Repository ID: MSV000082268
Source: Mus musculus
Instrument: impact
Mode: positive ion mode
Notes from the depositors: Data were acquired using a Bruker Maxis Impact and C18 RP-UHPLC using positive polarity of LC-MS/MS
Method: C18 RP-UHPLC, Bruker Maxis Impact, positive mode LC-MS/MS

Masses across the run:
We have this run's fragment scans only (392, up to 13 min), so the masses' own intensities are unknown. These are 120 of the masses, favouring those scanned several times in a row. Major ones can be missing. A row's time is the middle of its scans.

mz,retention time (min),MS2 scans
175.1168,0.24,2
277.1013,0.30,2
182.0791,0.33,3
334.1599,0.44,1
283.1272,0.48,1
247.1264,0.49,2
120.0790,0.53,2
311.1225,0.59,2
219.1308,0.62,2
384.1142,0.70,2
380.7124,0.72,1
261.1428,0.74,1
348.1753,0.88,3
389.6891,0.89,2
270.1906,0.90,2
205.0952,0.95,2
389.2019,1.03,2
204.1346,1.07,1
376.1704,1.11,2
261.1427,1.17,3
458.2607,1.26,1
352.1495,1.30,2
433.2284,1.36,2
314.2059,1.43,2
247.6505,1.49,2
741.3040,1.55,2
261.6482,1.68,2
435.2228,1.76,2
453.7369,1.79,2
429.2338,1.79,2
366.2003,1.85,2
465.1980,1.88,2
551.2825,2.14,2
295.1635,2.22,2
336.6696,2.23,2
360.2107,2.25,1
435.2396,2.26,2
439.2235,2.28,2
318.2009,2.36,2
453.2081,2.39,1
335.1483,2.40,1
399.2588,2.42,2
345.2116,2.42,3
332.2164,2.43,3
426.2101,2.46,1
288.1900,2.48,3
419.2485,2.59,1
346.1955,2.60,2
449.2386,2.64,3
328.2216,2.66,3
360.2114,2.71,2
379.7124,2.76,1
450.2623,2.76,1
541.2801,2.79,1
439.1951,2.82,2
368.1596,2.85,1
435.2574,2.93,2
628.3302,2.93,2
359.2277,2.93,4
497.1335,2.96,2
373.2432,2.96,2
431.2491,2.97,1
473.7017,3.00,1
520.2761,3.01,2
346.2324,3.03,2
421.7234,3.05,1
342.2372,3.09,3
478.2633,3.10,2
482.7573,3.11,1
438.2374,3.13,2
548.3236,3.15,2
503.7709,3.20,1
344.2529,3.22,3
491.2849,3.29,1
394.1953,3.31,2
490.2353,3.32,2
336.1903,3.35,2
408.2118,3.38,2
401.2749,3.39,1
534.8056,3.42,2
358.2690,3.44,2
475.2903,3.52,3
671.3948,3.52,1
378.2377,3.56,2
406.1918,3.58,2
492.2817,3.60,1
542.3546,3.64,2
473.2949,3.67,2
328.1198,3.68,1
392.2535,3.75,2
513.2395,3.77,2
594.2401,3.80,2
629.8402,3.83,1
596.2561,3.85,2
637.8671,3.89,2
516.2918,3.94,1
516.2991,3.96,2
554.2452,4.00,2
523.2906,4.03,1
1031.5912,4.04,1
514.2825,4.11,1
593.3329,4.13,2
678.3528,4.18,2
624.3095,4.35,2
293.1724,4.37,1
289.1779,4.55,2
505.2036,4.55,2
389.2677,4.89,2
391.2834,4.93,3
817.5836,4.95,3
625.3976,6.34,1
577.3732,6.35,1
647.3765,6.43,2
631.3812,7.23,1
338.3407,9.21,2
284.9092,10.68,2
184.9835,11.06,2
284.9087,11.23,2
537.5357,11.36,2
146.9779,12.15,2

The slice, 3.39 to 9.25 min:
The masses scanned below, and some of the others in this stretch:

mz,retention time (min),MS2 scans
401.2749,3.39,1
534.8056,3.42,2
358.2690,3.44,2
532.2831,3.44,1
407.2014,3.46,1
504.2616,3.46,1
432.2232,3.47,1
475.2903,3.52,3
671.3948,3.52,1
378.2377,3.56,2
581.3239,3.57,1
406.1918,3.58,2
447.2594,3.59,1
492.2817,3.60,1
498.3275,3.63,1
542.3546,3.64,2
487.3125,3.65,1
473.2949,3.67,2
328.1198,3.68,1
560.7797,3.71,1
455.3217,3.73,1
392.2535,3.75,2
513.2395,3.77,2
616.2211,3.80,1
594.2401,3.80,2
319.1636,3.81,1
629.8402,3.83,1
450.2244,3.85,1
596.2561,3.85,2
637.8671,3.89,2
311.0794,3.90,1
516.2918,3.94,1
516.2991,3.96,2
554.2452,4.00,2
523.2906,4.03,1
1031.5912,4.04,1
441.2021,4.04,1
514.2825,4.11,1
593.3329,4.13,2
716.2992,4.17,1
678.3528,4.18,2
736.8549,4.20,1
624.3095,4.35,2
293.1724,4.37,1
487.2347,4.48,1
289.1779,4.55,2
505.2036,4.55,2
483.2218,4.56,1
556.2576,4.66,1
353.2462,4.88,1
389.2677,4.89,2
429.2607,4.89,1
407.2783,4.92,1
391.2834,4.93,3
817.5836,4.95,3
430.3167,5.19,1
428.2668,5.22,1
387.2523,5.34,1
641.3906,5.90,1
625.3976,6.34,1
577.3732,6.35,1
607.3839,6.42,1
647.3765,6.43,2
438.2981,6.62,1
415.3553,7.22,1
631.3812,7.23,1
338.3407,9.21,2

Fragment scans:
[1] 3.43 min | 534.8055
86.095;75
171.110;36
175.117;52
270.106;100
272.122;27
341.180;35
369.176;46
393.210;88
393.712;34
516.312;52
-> Small ions: 86.095 C5H12N+. Possible markers: 86.095 (leucine or isoleucine immonium). Formula: undetermined. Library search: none.

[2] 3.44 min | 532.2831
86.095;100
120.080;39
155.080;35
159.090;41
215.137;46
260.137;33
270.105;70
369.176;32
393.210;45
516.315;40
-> Small ions: 86.095 C5H12N+. Possible markers: 86.095 (leucine or isoleucine immonium). Formula: undetermined. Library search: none.

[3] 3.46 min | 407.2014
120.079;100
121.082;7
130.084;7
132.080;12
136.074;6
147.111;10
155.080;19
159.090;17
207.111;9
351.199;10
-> Small ions: 132.080 C9H10N+. Formula candidates: C17H31N2O9+ 0.21. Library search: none.

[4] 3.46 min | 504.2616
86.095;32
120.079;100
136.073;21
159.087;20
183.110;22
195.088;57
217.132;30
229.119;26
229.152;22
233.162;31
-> Tentative composition C24H42NO8S+. This spectrum alone may not be enough to confirm it. (p = 0.59).
Peaks:
- 229.119 C15H17O2+

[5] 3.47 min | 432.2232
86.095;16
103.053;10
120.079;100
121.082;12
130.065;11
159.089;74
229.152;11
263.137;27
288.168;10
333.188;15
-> [M+H]+ of C21H29N5O5; a weak lead is CC(C)CC(NC(=O)C(N)Cc1c[nH]c2ccccc12)C(=O)NC(CC(N)=O)C(=O)O or something close to it. This scan alone may not settle the call. (p = 0.51).
Peaks:
- 86.095 C5H12N+
- 103.053 C8H7+
- 130.065 C9H8N+
- 159.089 C10H11N2+
- 229.152 C11H21N2O3+
- 263.137 C14H19N2O3+ (C7H11N3O2 lost)
- 288.168 C16H22N3O2+ (C5H8N2O3 lost)
- 333.188 C17H25N4O3+ (C4H5NO2 lost)

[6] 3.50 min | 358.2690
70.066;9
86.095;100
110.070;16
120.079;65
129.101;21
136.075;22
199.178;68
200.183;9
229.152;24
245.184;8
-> Ion C18H36N3O4+, likely [M+H]+ of C18H35N3O4; structure open. (p = 0.98).
Structure candidates for C18H35N3O4 [M+H]+, most likely first:
- 0.13 Leu-leu-leu, CC(C)CC(N)C(=O)NC(CC(C)C)C(=O)NC(CC(C)C)C(=O)O
- 0.04 Leu-Leu-Ile, CCC(C)C(NC(=O)C(CC(C)C)NC(=O)C(N)CC(C)C)C(=O)O
- 0.03 Ile-Ile-Ile, CCC(C)C(N)C(=O)NC(C(=O)NC(C(=O)O)C(C)CC)C(C)CC
- 0.80 other
Peaks:
- 70.066 C4H8N+
- 86.095 C5H12N+
- 110.070 C5H8N3+
- 129.101 C6H13N2O+
- 199.178 C11H23N2O+ (C7H13NO3 lost)
- 229.152 C11H21N2O3+ (C7H15NO lost)
- 245.184 C12H25N2O3+ (C6H11NO lost)

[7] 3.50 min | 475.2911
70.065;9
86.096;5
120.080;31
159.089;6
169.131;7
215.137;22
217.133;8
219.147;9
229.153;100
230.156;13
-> Ion formula C25H39N4O5+; adduct and structure open. (p = 0.96).
Peaks:
- 70.065 C4H8N+
- 86.096 C5H12N+
- 159.089 C10H11N2+
- 169.131 C9H17N2O+
- 215.137 C10H19N2O3+
- 217.133 C13H17N2O+
- 219.147 C13H19N2O+
- 229.153 C11H21N2O3+

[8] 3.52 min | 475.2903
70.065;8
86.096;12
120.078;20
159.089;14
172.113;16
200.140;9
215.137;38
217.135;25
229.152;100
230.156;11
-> Ion formula C25H39N4O5+; adduct and structure open. (p = 0.96).
Peaks:
- 70.065 C4H8N+
- 86.096 C5H12N+
- 159.089 C10H11N2+
- 200.140 C14H18N+
- 215.137 C10H19N2O3+
- 229.152 C11H21N2O3+

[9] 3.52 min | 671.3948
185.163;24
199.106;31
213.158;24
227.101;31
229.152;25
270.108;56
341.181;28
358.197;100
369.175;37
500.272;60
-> Ion C31H55N6O10+, likely [M+H]+ of C31H54N6O10; structure open. This scan alone may not settle the call. (p = 0.85).
Peaks:
- 185.163 C10H21N2O+
- 199.106 C9H15N2O3+
- 213.158 C11H21N2O2+
- 229.152 C11H21N2O3+

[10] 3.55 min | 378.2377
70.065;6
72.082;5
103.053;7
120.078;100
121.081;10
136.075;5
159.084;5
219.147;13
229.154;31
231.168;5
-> Ion C20H32N3O4+, likely [M+H]+ of C20H31N3O4; structure open. (p = 0.97).
Structure candidates for C20H31N3O4 [M+H]+, most likely first:
- 0.05 Phe-Val-Ile, CCC(C)C(NC(=O)C(NC(=O)C(N)Cc1ccccc1)C(C)C)C(=O)O
- 0.05 Phe-Leu-Val, CC(C)CC(NC(=O)C(N)Cc1ccccc1)C(=O)NC(C(=O)O)C(C)C
- 0.04 Phe-Ile-Val, CCC(C)C(NC(=O)C(N)Cc1ccccc1)C(=O)NC(C(=O)O)C(C)C
- 0.86 other
Peaks:
- 70.065 C4H8N+
- 103.053 C8H7+
- 219.147 C13H19N2O+ (C7H13NO3 lost)
- 231.168 C11H23N2O3+ (C9H9NO lost)

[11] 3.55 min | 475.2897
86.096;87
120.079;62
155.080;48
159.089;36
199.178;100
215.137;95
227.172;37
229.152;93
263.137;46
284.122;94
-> Ion C25H39N4O5+, likely [M+H]+ of C25H38N4O5; structure open. This scan alone may not settle the call. (p = 0.89).
Peaks:
- 86.096 C5H12N+
- 155.080 C7H11N2O2+
- 159.089 C10H11N2+
- 199.178 C11H23N2O+
- 215.137 C10H19N2O3+
- 227.172 C12H23N2O2+
- 229.152 C11H21N2O3+
- 263.137 C14H19N2O3+

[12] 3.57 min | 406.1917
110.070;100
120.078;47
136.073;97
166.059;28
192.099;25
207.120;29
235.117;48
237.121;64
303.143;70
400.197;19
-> Formula: undetermined. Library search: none.

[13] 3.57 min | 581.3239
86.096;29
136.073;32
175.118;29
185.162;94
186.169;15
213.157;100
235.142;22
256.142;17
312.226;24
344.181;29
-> Small ions: 86.096 C5H12N+. Possible markers: 86.096 (leucine or isoleucine immonium). Formula: undetermined. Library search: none.

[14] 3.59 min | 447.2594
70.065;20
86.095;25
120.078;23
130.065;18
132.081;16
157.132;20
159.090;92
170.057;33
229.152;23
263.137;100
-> Ion C23H35N4O5+, likely [M+H]+ of C23H34N4O5; structure open. (p = 0.70).
Peaks:
- 70.065 C4H8N+
- 86.095 C5H12N+
- 130.065 C9H8N+
- 157.132 C8H17N2O+
- 159.090 C10H11N2+
- 170.057 C11H8NO+
- 229.152 C11H21N2O3+
- 263.137 C14H19N2O3+ (C9H16N2O2 lost)

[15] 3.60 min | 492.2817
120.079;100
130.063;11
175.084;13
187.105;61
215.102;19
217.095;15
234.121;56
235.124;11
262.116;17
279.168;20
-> Ion C24H38N5O6+, likely [M+H]+ of C24H37N5O6; structure open. This scan alone may not settle the call. (p = 0.77).
Structure candidates for C24H37N5O6 [M+H]+, most likely first:
- 0.07 CCC(C)C(NC(=O)C(NC(=O)C(CC(N)=O)NC(=O)C(N)Cc1ccccc1)C(C)C)C(=O)O (in silico)
- 0.05 CC(C)CC(NC(=O)C(NC(=O)C(CC(N)=O)NC(=O)C(N)Cc1ccccc1)C(C)C)C(=O)O (in silico)
- 0.88 other
Peaks:
- 130.063 C9H8N+
- 175.084 C10H11N2O+
- 187.105 C8H15N2O3+
- 215.102 C9H15N2O4+
- 217.095 C12H13N2O2+
- 234.121 C12H16N3O2+
- 262.116 C13H16N3O3+
- 279.168 C15H23N2O3+

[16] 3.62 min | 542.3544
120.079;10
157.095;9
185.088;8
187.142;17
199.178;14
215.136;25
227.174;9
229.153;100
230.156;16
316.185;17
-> Ion C26H48N5O7+, likely [M+H]+ of C26H47N5O7; structure open. (p = 0.96).
Peaks:
- 157.095 C7H13N2O2+
- 187.142 C9H19N2O2+
- 199.178 C11H23N2O+
- 215.136 C10H19N2O3+
- 227.174 C12H23N2O2+
- 229.153 C11H21N2O3+
- 316.185 C14H26N3O5+

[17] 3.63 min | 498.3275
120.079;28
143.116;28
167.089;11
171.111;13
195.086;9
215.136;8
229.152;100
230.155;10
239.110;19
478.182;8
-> Ion C24H44N5O6+, likely [M+H]+ of C24H43N5O6; structure open. This scan alone may not settle the call. (p = 0.85).
Peaks:
- 143.116 C7H15N2O+
- 167.089 C6H15O5+
- 171.111 C8H15N2O2+
- 215.136 C10H19N2O3+
- 229.152 C11H21N2O3+
- 239.110 C10H15N4O3+

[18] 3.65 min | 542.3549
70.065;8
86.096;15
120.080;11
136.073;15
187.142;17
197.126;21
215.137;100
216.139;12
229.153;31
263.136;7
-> Ion C26H48N5O7+, likely [M+H]+ of C26H47N5O7; structure open. (p = 0.87).
Peaks:
- 70.065 C4H8N+
- 86.096 C5H12N+
- 187.142 C9H19N2O2+
- 197.126 C10H17N2O2+
- 215.137 C10H19N2O3+
- 229.153 C11H21N2O3+
- 263.136 C14H19N2O3+

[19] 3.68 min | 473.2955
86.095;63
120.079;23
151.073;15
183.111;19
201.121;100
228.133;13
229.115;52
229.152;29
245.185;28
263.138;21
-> Ion C22H41N4O7+, likely [M+H]+ of C22H40N4O7; structure open. (p = 0.96).
Peaks:
- 86.095 C5H12N+
- 151.073 C9H11O2+
- 183.111 C9H15N2O2+
- 201.121 C9H17N2O3+
- 228.133 C10H18N3O3+
- 229.115 C10H17N2O4+
- 229.152 C11H21N2O3+

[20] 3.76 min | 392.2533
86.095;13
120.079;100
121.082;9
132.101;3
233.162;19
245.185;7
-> [M+H]+ of C21H33N3O4; a weak lead is Phe-Leu-Ile, CCC(C)C(NC(=O)C(CC(C)C)NC(=O)C(N)Cc1ccccc1)C(=O)O or something close to it. (p = 0.53). Class: Polypeptides.
Peaks:
- 86.095 C5H12N+
- 233.162 C14H21N2O+ (C7H13NO3 lost)

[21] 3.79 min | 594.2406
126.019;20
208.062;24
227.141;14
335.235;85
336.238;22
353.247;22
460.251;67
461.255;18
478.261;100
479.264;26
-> Ion C26H44NO10S2+, likely [M+H]+ of C26H43NO10S2; structure open. (p = 0.86). Class: Steroids and steroid derivatives.
Structure candidates for C26H43NO10S2 [M+H]+, most likely first:
- 0.04 CC(CCC(=O)NCCS(=O)(=O)O)C1CCC2C3C(=O)CC4CC(OS(=O)(=O)O)CCC4(C)C3CC(O)C12C (in silico)
- 0.03 CC(CCC(=O)NCCS(=O)(=O)O)C1CCC2C3C(OS(=O)(=O)O)CC4CC(=O)CCC4(C)C3CC(O)C12C (in silico)
- 0.03 CC(CCC(=O)NCCS(=O)(=O)O)C1CCC2C3C(O)CC4CC(=O)CCC4(C)C3CC(OS(=O)(=O)O)C12C (in silico)
- 0.90 other
Peaks:
- 126.019 C2H8NO3S+
- 208.062 C7H14NO4S+
- 227.141 C16H19O+

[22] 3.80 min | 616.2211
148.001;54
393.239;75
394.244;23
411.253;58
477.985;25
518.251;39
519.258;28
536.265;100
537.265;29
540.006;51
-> Comes out with scan 21, and the two masses fit one molecule, C26H43NO10S2, as [M+H]+ there and [M+Na]+ here. That would make the ion C26H43NNaO10S2+.

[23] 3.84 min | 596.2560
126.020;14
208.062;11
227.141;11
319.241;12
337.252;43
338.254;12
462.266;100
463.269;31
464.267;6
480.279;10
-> [M+H]+ of C26H45NO10S2; a weak lead is 3-Sulfocholyltaurine, CC(CCC(=O)NCCS(=O)(=O)O)C1CCC2C3C(O)CC4CC(OS(=O)(=O)O)CCC4(C)C3CC(O)C12C or something close to it. (p = 0.53). Class: Steroids and steroid derivatives.
Structure candidates for C26H45NO10S2 [M+H]+, most likely first:
- 0.40 3-Sulfocholyltaurine, CC(CCC(=O)NCCS(=O)(=O)O)C1CCC2C3C(O)CC4CC(OS(=O)(=O)O)CCC4(C)C3CC(O)C12C
- 0.13 CC(CCC(=O)NCCS(=O)(=O)O)C1CCC2C3C(OS(=O)(=O)O)CC4CC(O)CCC4(C)C3CC(O)C12C
- 0.06 CC(CCC(=O)NCCS(=O)(=O)O)C1CCC2C3C(OS(=O)(=O)O)C(O)C4CC(O)CCC4(C)C3CCC12C
- 0.41 other
Peaks:
- 126.020 C2H8NO3S+
- 208.062 C7H14NO4S+
- 227.141 C16H19O+

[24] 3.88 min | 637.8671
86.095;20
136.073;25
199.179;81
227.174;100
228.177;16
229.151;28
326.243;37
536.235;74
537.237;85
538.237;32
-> Small ions: 86.095 C5H12N+. Possible markers: 86.095 (leucine or isoleucine immonium). Formula: undetermined. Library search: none.

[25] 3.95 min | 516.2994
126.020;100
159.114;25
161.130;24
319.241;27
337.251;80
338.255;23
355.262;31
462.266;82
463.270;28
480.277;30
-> Ion C26H46NO7S+, likely [M+H]+ of C26H45NO7S; structure open. (p = 0.99). Class: Steroids and steroid derivatives.
Peaks:
- 126.020 C2H8NO3S+
- 159.114 C12H15+
- 161.130 C12H17+
- 462.266 C26H40NO4S+ (3 H2O lost)
- 480.277 C26H42NO5S+ (2 H2O lost)

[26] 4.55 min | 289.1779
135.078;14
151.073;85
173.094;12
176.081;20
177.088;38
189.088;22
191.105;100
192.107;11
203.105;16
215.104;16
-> Ion formula C18H25O3+; adduct and structure open. (p = 1.00).
Peaks:
- 135.078 C9H11O+ (C9H14O2 lost)
- 151.073 C9H11O2+ (C9H14O lost)
- 173.094 C12H13O+ (C6H12O2 lost)
- 177.088 C11H13O2+ (C7H12O lost)
- 189.088 C12H13O2+ (C6H12O lost)
- 191.105 C12H15O2+ (C6H10O lost)
- 203.105 C13H15O2+ (C5H10O lost)
- 215.104 C14H15O2+ (C4H10O lost)

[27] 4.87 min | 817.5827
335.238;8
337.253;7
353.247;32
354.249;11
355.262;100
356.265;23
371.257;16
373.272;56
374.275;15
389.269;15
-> Ion formula C48H81O10+; adduct and structure open. (p = 1.00). Class: Steroids and steroid derivatives.
Peaks:
- 335.238 C17H35O6+
- 337.253 C17H37O6+
- 355.262 C24H35O2+
- 371.257 C24H35O3+
- 373.272 C24H37O3+

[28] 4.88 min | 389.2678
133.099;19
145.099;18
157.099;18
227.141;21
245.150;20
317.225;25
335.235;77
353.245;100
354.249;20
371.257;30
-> Ion formula C24H37O4+; adduct and structure open. (p = 1.00). Class: Steroids and steroid derivatives.
Peaks:
- 133.099 C10H13+
- 145.099 C11H13+
- 157.099 C12H13+
- 227.141 C16H19O+ (C8H18O3 lost)
- 245.150 C16H21O2+ (C8H16O2 lost)
- 317.225 C24H29+
- 335.235 C24H31O+ (3 H2O lost)
- 353.245 C24H33O2+ (2 H2O lost)
- 371.257 C24H35O3+ (H2O lost)

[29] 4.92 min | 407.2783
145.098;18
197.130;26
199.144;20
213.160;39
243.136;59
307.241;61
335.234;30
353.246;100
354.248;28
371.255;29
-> Level 2: 3-alpha-7-beta-12-keto | C24H38O5 | [M+H]+ | CC(CCC(=O)O)C1CCC2C3C(O)CC4CC(O)CCC4(C)C3CC(=O)C12C. Compound class: Lipids and lipid-like molecules / Steroids and steroid derivatives.
Peaks:
- 197.130 C15H17+
- 213.160 C16H21+ (C8H18O5 lost)
- 307.241 C23H31+
- 335.234 C24H31O+
- 353.246 C24H33O2+ (3 H2O lost)
- 371.255 C24H35O3+ (2 H2O lost)

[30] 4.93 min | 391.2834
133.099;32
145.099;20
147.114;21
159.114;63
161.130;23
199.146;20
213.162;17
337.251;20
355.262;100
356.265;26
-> Ion formula C24H39O4+; adduct and structure open. (p = 1.00). Class: Steroids and steroid derivatives. May be an in-source fragment.
Peaks:
- 133.099 C10H13+
- 145.099 C11H13+
- 147.114 C11H15+
- 159.114 C12H15+
- 161.130 C12H17+
- 199.146 C15H19+ (C9H20O4 lost)
- 213.162 C16H21+ (C8H18O4 lost)
- 337.251 C24H33O+ (3 H2O lost)
- 355.262 C24H35O2+ (2 H2O lost)

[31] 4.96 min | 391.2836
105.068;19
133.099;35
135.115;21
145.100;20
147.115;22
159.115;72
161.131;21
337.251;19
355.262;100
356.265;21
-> Ion formula C24H39O4+; adduct and structure open. (p = 1.00). Class: Steroids and steroid derivatives.
Peaks:
- 105.068 C8H9+
- 133.099 C10H13+
- 135.115 C10H15+
- 145.100 C11H13+
- 147.115 C11H15+
- 159.115 C12H15+
- 161.131 C12H17+
- 337.251 C24H33O+ (3 H2O lost)
- 355.262 C24H35O2+ (2 H2O lost)

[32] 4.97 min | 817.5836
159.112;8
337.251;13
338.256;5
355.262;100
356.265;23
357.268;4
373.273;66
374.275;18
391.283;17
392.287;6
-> Ion formula C48H81O10+; adduct and structure open. (p = 1.00). Class: Steroids and steroid derivatives.
Peaks:
- 337.251 C24H33O+
- 355.262 C24H35O2+
- 373.273 C24H37O3+
- 391.283 C24H39O4+

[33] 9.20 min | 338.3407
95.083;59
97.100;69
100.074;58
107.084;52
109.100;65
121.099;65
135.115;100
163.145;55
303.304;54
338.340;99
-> [M+H]+ of FA 22:1 amide, C22H43NO; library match, given at the level the spectrum supports. Class: fatty acid amide.
Peaks:
- 95.083 C7H11+
- 97.100 C7H13+
- 100.074 C5H10NO+
- 107.084 C8H11+
- 109.100 C8H13+
- 121.099 C9H13+
- 135.115 C10H15+
- 163.145 C12H19+
- 303.304 C22H39+ (H2O + NH3 lost)
- 338.340 precursor

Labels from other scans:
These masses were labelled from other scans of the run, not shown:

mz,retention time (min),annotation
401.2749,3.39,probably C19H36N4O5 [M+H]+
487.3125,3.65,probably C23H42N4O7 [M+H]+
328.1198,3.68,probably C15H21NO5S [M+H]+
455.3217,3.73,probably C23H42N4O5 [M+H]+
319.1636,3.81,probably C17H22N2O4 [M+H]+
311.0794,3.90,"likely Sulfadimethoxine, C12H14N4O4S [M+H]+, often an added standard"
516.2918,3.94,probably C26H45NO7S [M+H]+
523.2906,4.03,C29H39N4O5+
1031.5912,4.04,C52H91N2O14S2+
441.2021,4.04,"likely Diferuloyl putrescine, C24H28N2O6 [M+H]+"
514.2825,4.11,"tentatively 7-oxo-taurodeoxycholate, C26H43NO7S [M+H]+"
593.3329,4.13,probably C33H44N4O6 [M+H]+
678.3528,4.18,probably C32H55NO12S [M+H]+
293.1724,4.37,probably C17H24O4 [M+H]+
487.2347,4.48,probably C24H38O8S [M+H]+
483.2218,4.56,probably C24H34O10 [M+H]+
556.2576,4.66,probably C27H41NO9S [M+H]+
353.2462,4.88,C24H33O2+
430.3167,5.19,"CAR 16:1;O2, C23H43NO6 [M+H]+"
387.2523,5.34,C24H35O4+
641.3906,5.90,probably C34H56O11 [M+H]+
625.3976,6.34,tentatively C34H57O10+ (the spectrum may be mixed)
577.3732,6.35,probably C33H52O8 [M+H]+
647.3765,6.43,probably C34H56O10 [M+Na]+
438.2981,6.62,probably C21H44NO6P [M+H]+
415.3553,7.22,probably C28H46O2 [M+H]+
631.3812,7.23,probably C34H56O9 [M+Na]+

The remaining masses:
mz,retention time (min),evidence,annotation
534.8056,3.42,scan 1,unlabelled
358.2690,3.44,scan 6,probably C18H35N3O4 [M+H]+
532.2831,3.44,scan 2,unlabelled
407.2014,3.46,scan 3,unlabelled
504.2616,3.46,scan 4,tentatively C24H42NO8S+
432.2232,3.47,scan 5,"tentatively CC(C)CC(NC(=O)C(N)Cc1c[nH]c2ccccc12)C(=O)NC(CC(N)=O)C(=O)O or an isomer, C21H29N5O5 [M+H]+"
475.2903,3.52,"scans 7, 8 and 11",probably C25H38N4O5 [M+H]+
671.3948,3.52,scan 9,probably C31H54N6O10 [M+H]+
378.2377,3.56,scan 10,probably C20H31N3O4 [M+H]+
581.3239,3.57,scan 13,unlabelled
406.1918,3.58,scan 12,unlabelled
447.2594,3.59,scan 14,probably C23H34N4O5 [M+H]+
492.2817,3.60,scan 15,probably C24H37N5O6 [M+H]+
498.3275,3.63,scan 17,probably C24H43N5O6 [M+H]+
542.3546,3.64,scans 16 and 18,probably C26H47N5O7 [M+H]+
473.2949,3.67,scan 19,probably C22H40N4O7 [M+H]+
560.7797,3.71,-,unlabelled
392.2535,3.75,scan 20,"tentatively Phe-Leu-Ile or an isomer, C21H33N3O4 [M+H]+"
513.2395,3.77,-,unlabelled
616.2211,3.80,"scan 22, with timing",probably [M+Na]+ of the molecule that gives 594.2401 (C26H43NO10S2)
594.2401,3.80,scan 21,probably C26H43NO10S2 [M+H]+
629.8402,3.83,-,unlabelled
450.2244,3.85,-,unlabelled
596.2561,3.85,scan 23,"tentatively 3-Sulfocholyltaurine or an isomer, C26H45NO10S2 [M+H]+"
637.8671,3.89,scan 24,unlabelled
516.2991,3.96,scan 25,probably C26H45NO7S [M+H]+
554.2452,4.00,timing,probably [M+K]+ of the molecule that gives 516.2918 (C26H45NO7S)
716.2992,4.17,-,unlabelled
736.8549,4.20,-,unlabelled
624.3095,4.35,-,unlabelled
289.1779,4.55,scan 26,C18H25O3+
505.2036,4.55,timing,probably [M+Na]+ of the molecule that gives 483.2218 (C24H34O10)
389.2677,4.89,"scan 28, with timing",probably [M+H-H2O]+ of the molecule that gives 407.2783 (putatively 3-alpha-7-beta-12-keto)
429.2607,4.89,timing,probably [M+Na]+ of the molecule that gives 407.2783 (putatively 3-alpha-7-beta-12-keto)
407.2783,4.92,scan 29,"putatively 3-alpha-7-beta-12-keto, C24H38O5 [M+H]+"
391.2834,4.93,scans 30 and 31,C24H39O4+
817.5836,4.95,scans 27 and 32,C48H81O10+
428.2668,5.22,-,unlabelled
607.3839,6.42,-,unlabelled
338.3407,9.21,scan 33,"putatively FA 22:1 amide, C22H43NO [M+H]+, usually a lab contaminant"

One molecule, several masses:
- At 3.80 min, 2 masses probably come from one molecule, C26H43NO10S2: 594.2401 [M+H]+ and 616.2211 [M+Na]+.
- At 3.94 min, 2 masses probably come from one molecule, C26H45NO7S: 516.2918 [M+H]+ and 554.2452 [M+K]+.
- At 4.56 min, 2 masses probably come from one molecule, C24H34O10: 483.2218 [M+H]+ and 505.2036 [M+Na]+.
- At 4.92 min, 3 masses probably come from one molecule, putatively 3-alpha-7-beta-12-keto (C24H38O5): 407.2783 [M+H]+, 429.2607 [M+Na]+ and 389.2677 [M+H-H2O]+.